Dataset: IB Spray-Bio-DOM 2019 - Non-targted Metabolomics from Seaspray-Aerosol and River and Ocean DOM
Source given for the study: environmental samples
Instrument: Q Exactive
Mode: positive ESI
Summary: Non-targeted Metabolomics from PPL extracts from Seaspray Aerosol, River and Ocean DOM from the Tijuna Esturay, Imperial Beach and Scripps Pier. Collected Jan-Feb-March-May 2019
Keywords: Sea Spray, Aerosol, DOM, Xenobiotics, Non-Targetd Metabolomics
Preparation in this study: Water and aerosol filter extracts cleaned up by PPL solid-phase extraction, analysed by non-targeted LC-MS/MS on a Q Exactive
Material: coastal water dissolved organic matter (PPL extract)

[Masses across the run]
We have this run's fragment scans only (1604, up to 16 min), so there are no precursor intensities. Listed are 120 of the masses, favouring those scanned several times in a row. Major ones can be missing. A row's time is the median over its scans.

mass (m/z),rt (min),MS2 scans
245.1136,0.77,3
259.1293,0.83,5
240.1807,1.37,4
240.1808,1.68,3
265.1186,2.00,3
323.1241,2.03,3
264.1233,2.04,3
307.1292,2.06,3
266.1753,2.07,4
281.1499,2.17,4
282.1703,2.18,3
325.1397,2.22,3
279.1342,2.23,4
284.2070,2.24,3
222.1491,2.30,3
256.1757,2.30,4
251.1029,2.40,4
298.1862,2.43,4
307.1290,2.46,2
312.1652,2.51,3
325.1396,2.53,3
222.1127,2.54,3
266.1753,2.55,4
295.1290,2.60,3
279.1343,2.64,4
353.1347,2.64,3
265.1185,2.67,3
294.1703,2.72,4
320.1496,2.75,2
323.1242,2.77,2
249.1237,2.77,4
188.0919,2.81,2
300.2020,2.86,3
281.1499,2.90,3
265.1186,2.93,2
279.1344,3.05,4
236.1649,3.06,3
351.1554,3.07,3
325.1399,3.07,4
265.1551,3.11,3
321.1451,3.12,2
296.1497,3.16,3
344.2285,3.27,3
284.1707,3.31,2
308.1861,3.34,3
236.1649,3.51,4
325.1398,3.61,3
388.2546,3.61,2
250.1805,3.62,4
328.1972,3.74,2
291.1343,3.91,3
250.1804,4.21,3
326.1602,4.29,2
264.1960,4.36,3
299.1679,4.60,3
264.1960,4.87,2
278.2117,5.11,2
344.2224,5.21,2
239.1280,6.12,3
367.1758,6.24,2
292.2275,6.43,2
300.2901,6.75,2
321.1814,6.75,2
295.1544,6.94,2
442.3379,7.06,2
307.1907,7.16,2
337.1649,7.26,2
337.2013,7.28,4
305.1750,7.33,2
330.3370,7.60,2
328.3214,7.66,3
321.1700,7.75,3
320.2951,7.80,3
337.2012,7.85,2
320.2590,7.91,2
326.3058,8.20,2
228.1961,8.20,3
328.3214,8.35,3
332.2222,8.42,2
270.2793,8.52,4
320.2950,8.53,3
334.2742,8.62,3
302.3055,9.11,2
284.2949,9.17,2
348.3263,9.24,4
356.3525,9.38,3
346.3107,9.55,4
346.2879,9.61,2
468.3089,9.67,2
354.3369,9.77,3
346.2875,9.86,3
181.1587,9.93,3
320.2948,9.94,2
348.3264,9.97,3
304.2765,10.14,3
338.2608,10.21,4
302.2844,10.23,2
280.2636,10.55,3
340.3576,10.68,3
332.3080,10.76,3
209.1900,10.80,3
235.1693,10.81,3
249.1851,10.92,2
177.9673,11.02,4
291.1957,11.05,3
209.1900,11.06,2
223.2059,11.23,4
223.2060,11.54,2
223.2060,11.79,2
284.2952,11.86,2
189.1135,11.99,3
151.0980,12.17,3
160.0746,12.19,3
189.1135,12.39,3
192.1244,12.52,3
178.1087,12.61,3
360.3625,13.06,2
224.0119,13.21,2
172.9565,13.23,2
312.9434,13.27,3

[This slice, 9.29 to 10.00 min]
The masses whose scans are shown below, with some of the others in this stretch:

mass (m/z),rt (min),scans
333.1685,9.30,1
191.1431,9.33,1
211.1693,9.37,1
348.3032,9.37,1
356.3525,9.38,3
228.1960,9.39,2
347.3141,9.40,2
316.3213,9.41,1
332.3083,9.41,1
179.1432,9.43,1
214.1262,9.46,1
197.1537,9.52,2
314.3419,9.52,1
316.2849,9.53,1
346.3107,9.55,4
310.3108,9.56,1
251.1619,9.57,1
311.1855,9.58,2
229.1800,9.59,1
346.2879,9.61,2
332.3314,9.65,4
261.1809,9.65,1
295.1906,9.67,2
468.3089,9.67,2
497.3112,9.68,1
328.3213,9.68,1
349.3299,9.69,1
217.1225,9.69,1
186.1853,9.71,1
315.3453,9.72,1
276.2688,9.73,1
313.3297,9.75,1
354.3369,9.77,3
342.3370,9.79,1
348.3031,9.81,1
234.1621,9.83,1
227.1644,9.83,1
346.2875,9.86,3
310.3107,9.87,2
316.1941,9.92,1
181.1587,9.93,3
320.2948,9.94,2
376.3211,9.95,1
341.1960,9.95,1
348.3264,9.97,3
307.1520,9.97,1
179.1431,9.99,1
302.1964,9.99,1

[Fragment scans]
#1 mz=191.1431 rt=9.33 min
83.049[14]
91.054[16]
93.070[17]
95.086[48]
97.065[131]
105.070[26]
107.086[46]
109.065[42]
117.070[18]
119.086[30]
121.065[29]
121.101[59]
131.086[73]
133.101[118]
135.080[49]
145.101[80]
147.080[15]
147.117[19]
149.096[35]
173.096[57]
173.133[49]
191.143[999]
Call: C13H19O+; most likely C13H18O as [M+H]+. No structure assigned.
Peaks: 83.049 C5H7O+; 91.054 C7H7+; 93.070 C7H9+; 95.086 C7H11+; 97.065 C6H9O+; 105.070 C8H9+; 107.086 C8H11+; 109.065 C7H9O+; 117.070 C9H9+; 119.086 C9H11+; 121.065 C8H9O+; 121.101 C9H13+; 131.086 C10H11+; 133.101 C10H13+; 135.080 C9H11O+; 145.101 C11H13+; 147.080 C10H11O+; 147.117 C11H15+; 149.096 C10H13O+; 173.133 C13H17+; 191.143 C13H19O+ precursor
Candidates for C13H18O [M+H]+, with the chance of each: 4a,5,6-trimethyl-3,4,5,6-tetrahydronaphthalen-2-one, CC1C=CC2=CC(=O)CCC2(C)C1C (0.11); 4a,6,6-trimethyl-4,5-dihydro-3H-naphthalen-2-one, CC1(C)C=CC2=CC(=O)CCC2(C)C1 (0.11); none of these (0.78)

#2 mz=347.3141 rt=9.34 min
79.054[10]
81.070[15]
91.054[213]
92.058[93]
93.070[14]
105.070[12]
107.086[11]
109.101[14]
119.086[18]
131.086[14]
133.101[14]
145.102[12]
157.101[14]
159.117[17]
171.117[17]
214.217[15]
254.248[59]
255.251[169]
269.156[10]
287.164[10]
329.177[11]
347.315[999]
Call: The ion is C23H40NO+. The selected precursor is its M+1 isotope peak.

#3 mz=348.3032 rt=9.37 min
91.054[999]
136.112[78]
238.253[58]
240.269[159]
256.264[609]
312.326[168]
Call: Losses from the precursor: HCl to 312.326. Low-mass fragments fit 136.112 C9H14N+, 91.054 C7H7+. Often a marker: 91.054 (benzyl or tropylium); isomers are possible. Ranked ion formulas (unconfirmed): C20H43ClNO+ 0.08.

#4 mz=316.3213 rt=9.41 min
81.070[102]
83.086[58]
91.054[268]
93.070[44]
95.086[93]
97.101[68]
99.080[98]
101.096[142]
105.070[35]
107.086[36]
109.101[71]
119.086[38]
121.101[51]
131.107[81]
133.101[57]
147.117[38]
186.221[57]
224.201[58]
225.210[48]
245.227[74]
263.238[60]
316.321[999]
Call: Ion formula probably C19H42NO2+.
Peaks: 81.070 C6H9+; 83.086 C6H11+; 93.070 C7H9+; 95.086 C7H11+; 97.101 C7H13+; 99.080 C6H11O+; 101.096 C6H13O+; 107.086 C8H11+; 109.101 C8H13+; 121.101 C9H13+; 131.107 C7H15O2+; 186.221 C12H28N+; 316.321 C19H42NO2+ precursor

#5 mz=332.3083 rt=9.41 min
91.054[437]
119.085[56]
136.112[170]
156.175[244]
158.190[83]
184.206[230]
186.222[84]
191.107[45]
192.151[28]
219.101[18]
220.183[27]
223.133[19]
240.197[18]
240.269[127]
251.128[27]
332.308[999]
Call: Low-mass fragments fit 158.190 C10H24N+, 156.175 C10H22N+, 119.085 C9H11+, 91.054 C7H7+. Often a marker: 91.054 (benzyl or tropylium); isomers are possible.

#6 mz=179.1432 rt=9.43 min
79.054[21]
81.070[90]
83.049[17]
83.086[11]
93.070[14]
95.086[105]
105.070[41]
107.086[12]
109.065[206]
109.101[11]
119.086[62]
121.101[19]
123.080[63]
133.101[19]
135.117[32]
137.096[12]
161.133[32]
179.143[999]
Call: The ion is C12H19O+.
Peaks: 79.054 C6H7+; 81.070 C6H9+; 83.049 C5H7O+; 83.086 C6H11+; 93.070 C7H9+; 95.086 C7H11+; 105.070 C8H9+; 107.086 C8H11+; 109.065 C7H9O+; 109.101 C8H13+; 119.086 C9H11+; 121.101 C9H13+; 123.080 C8H11O+; 133.101 C10H13+; 135.117 C10H15+; 137.096 C9H13O+; 161.133 C12H17+; 179.143 C12H19O+ precursor

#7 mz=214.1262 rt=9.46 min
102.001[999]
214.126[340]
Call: C11H20NOS+; most likely C11H19NOS as [M+H]+. No structure assigned.
Peaks: 102.001 C3H4NOS+; 214.126 C11H20NOS+ precursor
Candidates for C11H19NOS [M+H]+, with the chance of each: Octhilinone, CCCCCCCCn1sccc1=O (0.26); none of these (0.74)

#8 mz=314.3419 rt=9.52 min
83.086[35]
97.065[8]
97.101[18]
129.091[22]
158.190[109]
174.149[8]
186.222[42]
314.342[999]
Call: The ion is C20H44NO+.
Peaks: 83.086 C6H11+; 97.101 C7H13+; 158.190 C10H24N+; 186.222 C12H28N+; 314.342 C20H44NO+ precursor

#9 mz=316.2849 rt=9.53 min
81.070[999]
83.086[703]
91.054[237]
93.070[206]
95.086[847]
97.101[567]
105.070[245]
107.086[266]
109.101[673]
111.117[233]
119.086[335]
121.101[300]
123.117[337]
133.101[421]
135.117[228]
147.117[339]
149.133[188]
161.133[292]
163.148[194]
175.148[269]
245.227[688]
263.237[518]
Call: [M+NH4]+ of C18H34O3; best candidate, uncertain: FA 18:1+1O, CCCCCCCCC1OC1CCCCCCCC(=O)O.
Peaks: 81.070 C6H9+; 83.086 C6H11+; 91.054 C7H7+; 93.070 C7H9+; 95.086 C7H11+; 97.101 C7H13+; 105.070 C8H9+; 107.086 C8H11+; 109.101 C8H13+; 111.117 C8H15+; 119.086 C9H11+; 121.101 C9H13+; 123.117 C9H15+; 133.101 C10H13+; 135.117 C10H15+; 147.117 C11H15+; 149.133 C11H17+; 161.133 C12H17+; 163.148 C12H19+; 245.227 C18H29+; 263.237 C18H31O+
Candidates for C18H34O3 [M+NH4]+, with the chance of each: FA 18:1+1O, CCCCCCCCC1OC1CCCCCCCC(=O)O (0.51); none of these (0.49)

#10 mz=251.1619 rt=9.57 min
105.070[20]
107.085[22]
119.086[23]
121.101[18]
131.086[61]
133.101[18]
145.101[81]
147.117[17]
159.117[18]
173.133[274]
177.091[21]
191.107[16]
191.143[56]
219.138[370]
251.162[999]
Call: C13H24NaO3+; most likely C13H24O3 as [M+Na]+. No structure assigned. This ion alone may not settle the call.
Peaks: 105.070 C8H9+; 107.085 C8H11+; 119.086 C9H11+; 121.101 C9H13+; 131.086 C10H11+; 133.101 C10H13+; 145.101 C11H13+; 147.117 C11H15+; 159.117 C12H15+; 173.133 C13H17+; 191.143 C13H19O+; 251.162 C13H24NaO3+ precursor

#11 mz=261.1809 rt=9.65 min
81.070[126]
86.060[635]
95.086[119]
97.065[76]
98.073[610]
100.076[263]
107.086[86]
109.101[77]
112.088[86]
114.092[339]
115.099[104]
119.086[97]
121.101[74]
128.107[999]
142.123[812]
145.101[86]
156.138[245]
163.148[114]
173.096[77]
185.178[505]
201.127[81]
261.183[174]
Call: C12H25N2O4+; most likely C12H24N2O4 as [M+H]+. No structure assigned.
Peaks: 81.070 C6H9+; 86.060 C4H8NO+; 95.086 C7H11+; 97.065 C6H9O+; 100.076 C5H10NO+; 107.086 C8H11+; 109.101 C8H13+; 114.092 C6H12NO+; 119.086 C9H11+; 121.101 C9H13+; 128.107 C7H14NO+; 142.123 C8H16NO+; 145.101 C11H13+; 156.138 C9H18NO+; 261.183 C12H25N2O4+ precursor

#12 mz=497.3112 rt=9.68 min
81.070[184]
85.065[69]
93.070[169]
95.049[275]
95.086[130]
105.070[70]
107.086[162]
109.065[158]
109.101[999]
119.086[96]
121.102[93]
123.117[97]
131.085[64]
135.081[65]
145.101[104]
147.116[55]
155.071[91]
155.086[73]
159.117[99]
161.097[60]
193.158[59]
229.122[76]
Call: C27H45O8+; most likely C27H44O8 as [M+H]+. No structure assigned.
Peaks: 81.070 C6H9+; 85.065 C5H9O+; 93.070 C7H9+; 95.049 C6H7O+; 95.086 C7H11+; 105.070 C8H9+; 107.086 C8H11+; 109.065 C7H9O+; 109.101 C8H13+; 119.086 C9H11+; 121.102 C9H13+; 123.117 C9H15+; 131.085 C10H11+; 135.081 C9H11O+; 145.101 C11H13+; 147.116 C11H15+; 155.071 C8H11O3+; 155.086 C12H11+; 159.117 C12H15+; 161.097 C11H13O+; 193.158 C13H21O+; 229.122 C15H17O2+

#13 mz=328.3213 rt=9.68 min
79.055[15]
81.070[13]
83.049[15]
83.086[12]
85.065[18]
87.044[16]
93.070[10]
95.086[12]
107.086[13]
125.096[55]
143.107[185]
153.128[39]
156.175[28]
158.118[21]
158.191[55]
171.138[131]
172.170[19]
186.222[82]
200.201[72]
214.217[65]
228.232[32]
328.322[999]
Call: The ion is C20H42NO2+.
Peaks: 79.055 C6H7+; 81.070 C6H9+; 83.049 C5H7O+; 83.086 C6H11+; 85.065 C5H9O+; 87.044 C4H7O2+; 93.070 C7H9+; 95.086 C7H11+; 107.086 C8H11+; 125.096 C8H13O+; 143.107 C8H15O2+; 153.128 C10H17O+; 156.175 C10H22N+; 158.118 C8H16NO2+; 158.191 C10H24N+; 171.138 C10H19O2+; 172.170 C10H22NO+; 186.222 C12H28N+; 200.201 C12H26NO+; 214.217 C13H28NO+; 228.232 C14H30NO+; 328.322 C20H42NO2+ precursor

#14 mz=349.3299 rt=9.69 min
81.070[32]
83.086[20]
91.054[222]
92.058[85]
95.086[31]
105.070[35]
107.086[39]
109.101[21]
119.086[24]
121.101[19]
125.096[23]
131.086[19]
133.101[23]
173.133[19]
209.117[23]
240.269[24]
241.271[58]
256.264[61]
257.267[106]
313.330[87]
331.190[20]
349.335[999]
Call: The ion is C23H42NO+. The selected precursor is its M+1 isotope peak.

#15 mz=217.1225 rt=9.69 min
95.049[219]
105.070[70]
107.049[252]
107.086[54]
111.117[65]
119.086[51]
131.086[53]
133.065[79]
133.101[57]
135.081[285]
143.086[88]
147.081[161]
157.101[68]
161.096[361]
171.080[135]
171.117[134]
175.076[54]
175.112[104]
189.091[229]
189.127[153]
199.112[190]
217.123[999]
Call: The ion is C14H17O2+.
Peaks: 95.049 C6H7O+; 105.070 C8H9+; 107.049 C7H7O+; 107.086 C8H11+; 119.086 C9H11+; 131.086 C10H11+; 133.065 C9H9O+; 133.101 C10H13+; 135.081 C9H11O+; 143.086 C11H11+; 147.081 C10H11O+; 157.101 C12H13+; 161.096 C11H13O+; 171.080 C12H11O+; 171.117 C13H15+; 175.076 C11H11O2+; 175.112 C12H15O+; 189.091 C12H13O2+; 189.127 C13H17O+; 199.112 C14H15O+; 217.123 C14H17O2+ precursor

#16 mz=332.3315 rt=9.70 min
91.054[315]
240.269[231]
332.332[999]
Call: [M]+ of C23H42N: Benzyl-dimethyl-tetradecylammonium, CCCCCCCCCCCCCC[N+](C)(C)Cc1ccccc1, or an isomer much like it.
Peaks: 91.054 C7H7+; 240.269 C16H34N+; 332.332 C23H42N+ precursor

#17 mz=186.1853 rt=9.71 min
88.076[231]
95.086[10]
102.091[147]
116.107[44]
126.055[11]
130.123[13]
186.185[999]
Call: C11H24NO+; most likely C11H23NO as [M+H]+. No structure assigned.
Peaks: 88.076 C4H10NO+; 95.086 C7H11+; 102.091 C5H12NO+; 116.107 C6H14NO+; 130.123 C7H16NO+; 186.185 C11H24NO+ precursor
Candidates for C11H23NO [M+H]+, with the chance of each: undecanamide, CCCCCCCCCCC(N)=O (0.49); none of these (0.51)

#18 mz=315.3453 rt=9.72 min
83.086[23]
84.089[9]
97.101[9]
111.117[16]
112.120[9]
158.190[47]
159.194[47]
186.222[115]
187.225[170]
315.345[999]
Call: Ion formula probably C20H44NO+. The selected precursor is its M+1 isotope peak.

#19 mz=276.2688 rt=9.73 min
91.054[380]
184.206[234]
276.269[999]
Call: The ion is C19H34N+.
Peaks: 91.054 C7H7+; 184.206 C12H26N+; 276.269 C19H34N+ precursor

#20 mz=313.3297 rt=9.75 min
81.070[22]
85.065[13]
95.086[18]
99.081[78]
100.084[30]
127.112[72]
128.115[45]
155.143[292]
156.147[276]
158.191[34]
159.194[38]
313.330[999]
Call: Ion formula probably C20H42NO+. The selected precursor is its M+1 isotope peak.

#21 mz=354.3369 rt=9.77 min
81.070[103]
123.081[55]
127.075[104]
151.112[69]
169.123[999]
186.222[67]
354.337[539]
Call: The ion is C22H44NO2+.
Peaks: 81.070 C6H9+; 123.081 C8H11O+; 127.075 C7H11O2+; 151.112 C10H15O+; 169.123 C10H17O2+; 186.222 C12H28N+; 354.337 C22H44NO2+ precursor

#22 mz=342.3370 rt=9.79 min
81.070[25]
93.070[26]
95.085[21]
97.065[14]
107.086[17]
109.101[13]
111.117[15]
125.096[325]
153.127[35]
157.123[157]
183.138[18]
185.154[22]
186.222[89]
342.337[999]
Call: The ion is C21H44NO2+.
Peaks: 81.070 C6H9+; 93.070 C7H9+; 95.085 C7H11+; 97.065 C6H9O+; 107.086 C8H11+; 109.101 C8H13+; 111.117 C8H15+; 125.096 C8H13O+; 153.127 C10H17O+; 157.123 C9H17O2+; 183.138 C11H19O2+; 185.154 C11H21O2+; 186.222 C12H28N+; 342.337 C21H44NO2+ precursor

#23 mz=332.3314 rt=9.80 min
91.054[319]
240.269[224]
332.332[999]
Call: [M]+ of C23H42N: Benzyl-dimethyl-tetradecylammonium, CCCCCCCCCCCCCC[N+](C)(C)Cc1ccccc1, or an isomer much like it. Class: Benzene and substituted derivatives.
Peaks: 91.054 C7H7+; 240.269 C16H34N+; 332.332 C23H42N+ precursor

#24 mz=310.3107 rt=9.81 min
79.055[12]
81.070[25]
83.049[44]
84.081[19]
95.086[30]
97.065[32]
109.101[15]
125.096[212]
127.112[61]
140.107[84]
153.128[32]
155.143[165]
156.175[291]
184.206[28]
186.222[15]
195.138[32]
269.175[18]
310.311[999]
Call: Ion formula probably C20H40NO+.
Peaks: 79.055 C6H7+; 81.070 C6H9+; 83.049 C5H7O+; 84.081 C5H10N+; 95.086 C7H11+; 97.065 C6H9O+; 109.101 C8H13+; 125.096 C8H13O+; 127.112 C8H15O+; 140.107 C8H14NO+; 153.128 C10H17O+; 155.143 C10H19O+; 156.175 C10H22N+; 184.206 C12H26N+; 186.222 C12H28N+; 310.311 C20H40NO+ precursor

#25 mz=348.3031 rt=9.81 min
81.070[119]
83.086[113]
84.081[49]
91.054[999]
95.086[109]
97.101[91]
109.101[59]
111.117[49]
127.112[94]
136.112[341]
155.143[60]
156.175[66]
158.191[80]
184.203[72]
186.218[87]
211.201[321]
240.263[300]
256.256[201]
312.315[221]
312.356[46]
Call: Low-mass fragments fit 158.191 C10H24N+, 156.175 C10H22N+, 136.112 C9H14N+, 127.112 C8H15O+, 109.101 C8H13+, 97.101 C7H13+, 95.086 C7H11+, 91.054 C7H7+, 83.086 C6H11+, 81.070 C6H9+. Often a marker: 91.054 (benzyl or tropylium); isomers are possible.

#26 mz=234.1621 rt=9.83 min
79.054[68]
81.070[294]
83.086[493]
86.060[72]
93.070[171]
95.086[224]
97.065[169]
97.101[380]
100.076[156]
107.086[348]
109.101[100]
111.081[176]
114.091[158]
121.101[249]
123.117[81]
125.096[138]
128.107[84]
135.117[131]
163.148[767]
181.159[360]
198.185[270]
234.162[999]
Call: Ion formula probably C12H25ClNO+.
Peaks: 79.054 C6H7+; 81.070 C6H9+; 83.086 C6H11+; 86.060 C4H8NO+; 93.070 C7H9+; 95.086 C7H11+; 97.065 C6H9O+; 97.101 C7H13+; 100.076 C5H10NO+; 107.086 C8H11+; 109.101 C8H13+; 111.081 C7H11O+; 114.091 C6H12NO+; 121.101 C9H13+; 123.117 C9H15+; 125.096 C8H13O+; 128.107 C7H14NO+; 198.185 C12H24NO+; 234.162 C12H25ClNO+ precursor

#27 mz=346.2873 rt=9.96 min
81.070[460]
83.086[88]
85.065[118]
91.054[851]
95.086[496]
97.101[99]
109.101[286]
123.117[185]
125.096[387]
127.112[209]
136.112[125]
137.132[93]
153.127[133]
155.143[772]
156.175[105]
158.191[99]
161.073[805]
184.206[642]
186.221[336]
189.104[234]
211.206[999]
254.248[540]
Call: Low-mass fragments fit 158.191 C10H24N+, 156.175 C10H22N+, 155.143 C10H19O+, 137.132 C10H17+, 136.112 C9H14N+, 127.112 C8H15O+, 125.096 C8H13O+, 123.117 C9H15+, 109.101 C8H13+, 97.101 C7H13+, 95.086 C7H11+, 91.054 C7H7+, 85.065 C5H9O+, 83.086 C6H11+, 81.070 C6H9+. Often a marker: 91.054 (benzyl or tropylium); isomers are possible. Ranked ion formulas (unconfirmed): C20H41ClNO+ 0.08.

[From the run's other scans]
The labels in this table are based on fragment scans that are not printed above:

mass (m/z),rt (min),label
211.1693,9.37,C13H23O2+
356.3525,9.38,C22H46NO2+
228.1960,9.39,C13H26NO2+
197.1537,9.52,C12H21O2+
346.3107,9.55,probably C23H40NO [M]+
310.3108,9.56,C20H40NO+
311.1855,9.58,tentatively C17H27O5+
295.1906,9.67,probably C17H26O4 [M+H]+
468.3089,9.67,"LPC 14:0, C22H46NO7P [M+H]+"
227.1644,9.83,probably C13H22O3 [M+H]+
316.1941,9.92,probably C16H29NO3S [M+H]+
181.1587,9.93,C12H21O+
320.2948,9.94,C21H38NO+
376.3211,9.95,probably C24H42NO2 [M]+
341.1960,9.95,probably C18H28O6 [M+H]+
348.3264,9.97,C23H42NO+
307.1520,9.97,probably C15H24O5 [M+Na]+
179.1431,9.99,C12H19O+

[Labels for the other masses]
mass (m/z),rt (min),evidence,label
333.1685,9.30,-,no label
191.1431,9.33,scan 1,probably C13H18O [M+H]+
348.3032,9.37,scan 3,no label
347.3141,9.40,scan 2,perhaps an isotope peak of C23H40NO+
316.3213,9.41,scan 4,tentatively C19H42NO2+
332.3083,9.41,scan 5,no label
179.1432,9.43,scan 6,C12H19O+
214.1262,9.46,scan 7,probably C11H19NOS [M+H]+
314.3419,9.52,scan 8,C20H44NO+
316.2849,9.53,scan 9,"tentatively FA 18:1+1O, C18H34O3 [M+NH4]+"
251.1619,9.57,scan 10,probably C13H24O3 [M+Na]+
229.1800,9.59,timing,probably [M+H]+ of the molecule that gives 251.1619 (C13H24O3)
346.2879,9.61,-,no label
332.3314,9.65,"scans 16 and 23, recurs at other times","Benzyl-dimethyl-tetradecylammonium or an isomer, C23H42N [M]+, usually a lab contaminant (perhaps background, or a peak's tail)"
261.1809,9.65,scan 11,probably C12H24N2O4 [M+H]+
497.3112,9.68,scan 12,probably C27H44O8 [M+H]+
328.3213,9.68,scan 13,C20H42NO2+
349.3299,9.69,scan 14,perhaps an isotope peak of C23H42NO+
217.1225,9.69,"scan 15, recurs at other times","C14H17O2+ (perhaps background, or a peak's tail)"
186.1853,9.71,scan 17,probably C11H23NO [M+H]+
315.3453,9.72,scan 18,perhaps an isotope peak of C20H44NO+
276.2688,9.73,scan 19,C19H34N+
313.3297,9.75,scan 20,perhaps an isotope peak of C20H42NO+
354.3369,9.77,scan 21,C22H44NO2+
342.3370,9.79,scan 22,C21H44NO2+
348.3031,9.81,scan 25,no label
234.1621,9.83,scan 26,tentatively C12H25ClNO+
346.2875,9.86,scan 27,no label
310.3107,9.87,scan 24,tentatively C20H40NO+
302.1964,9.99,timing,probably [M+NH4]+ of the molecule that gives 307.1520 (C15H24O5)

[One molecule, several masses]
- At 9.57 min, 2 masses probably come from one molecule, C13H24O3: 251.1619 [M+Na]+ and 229.1800 [M+H]+.
- At 9.97 min, 2 masses probably come from one molecule, C15H24O5: 307.1520 [M+Na]+ and 302.1964 [M+NH4]+.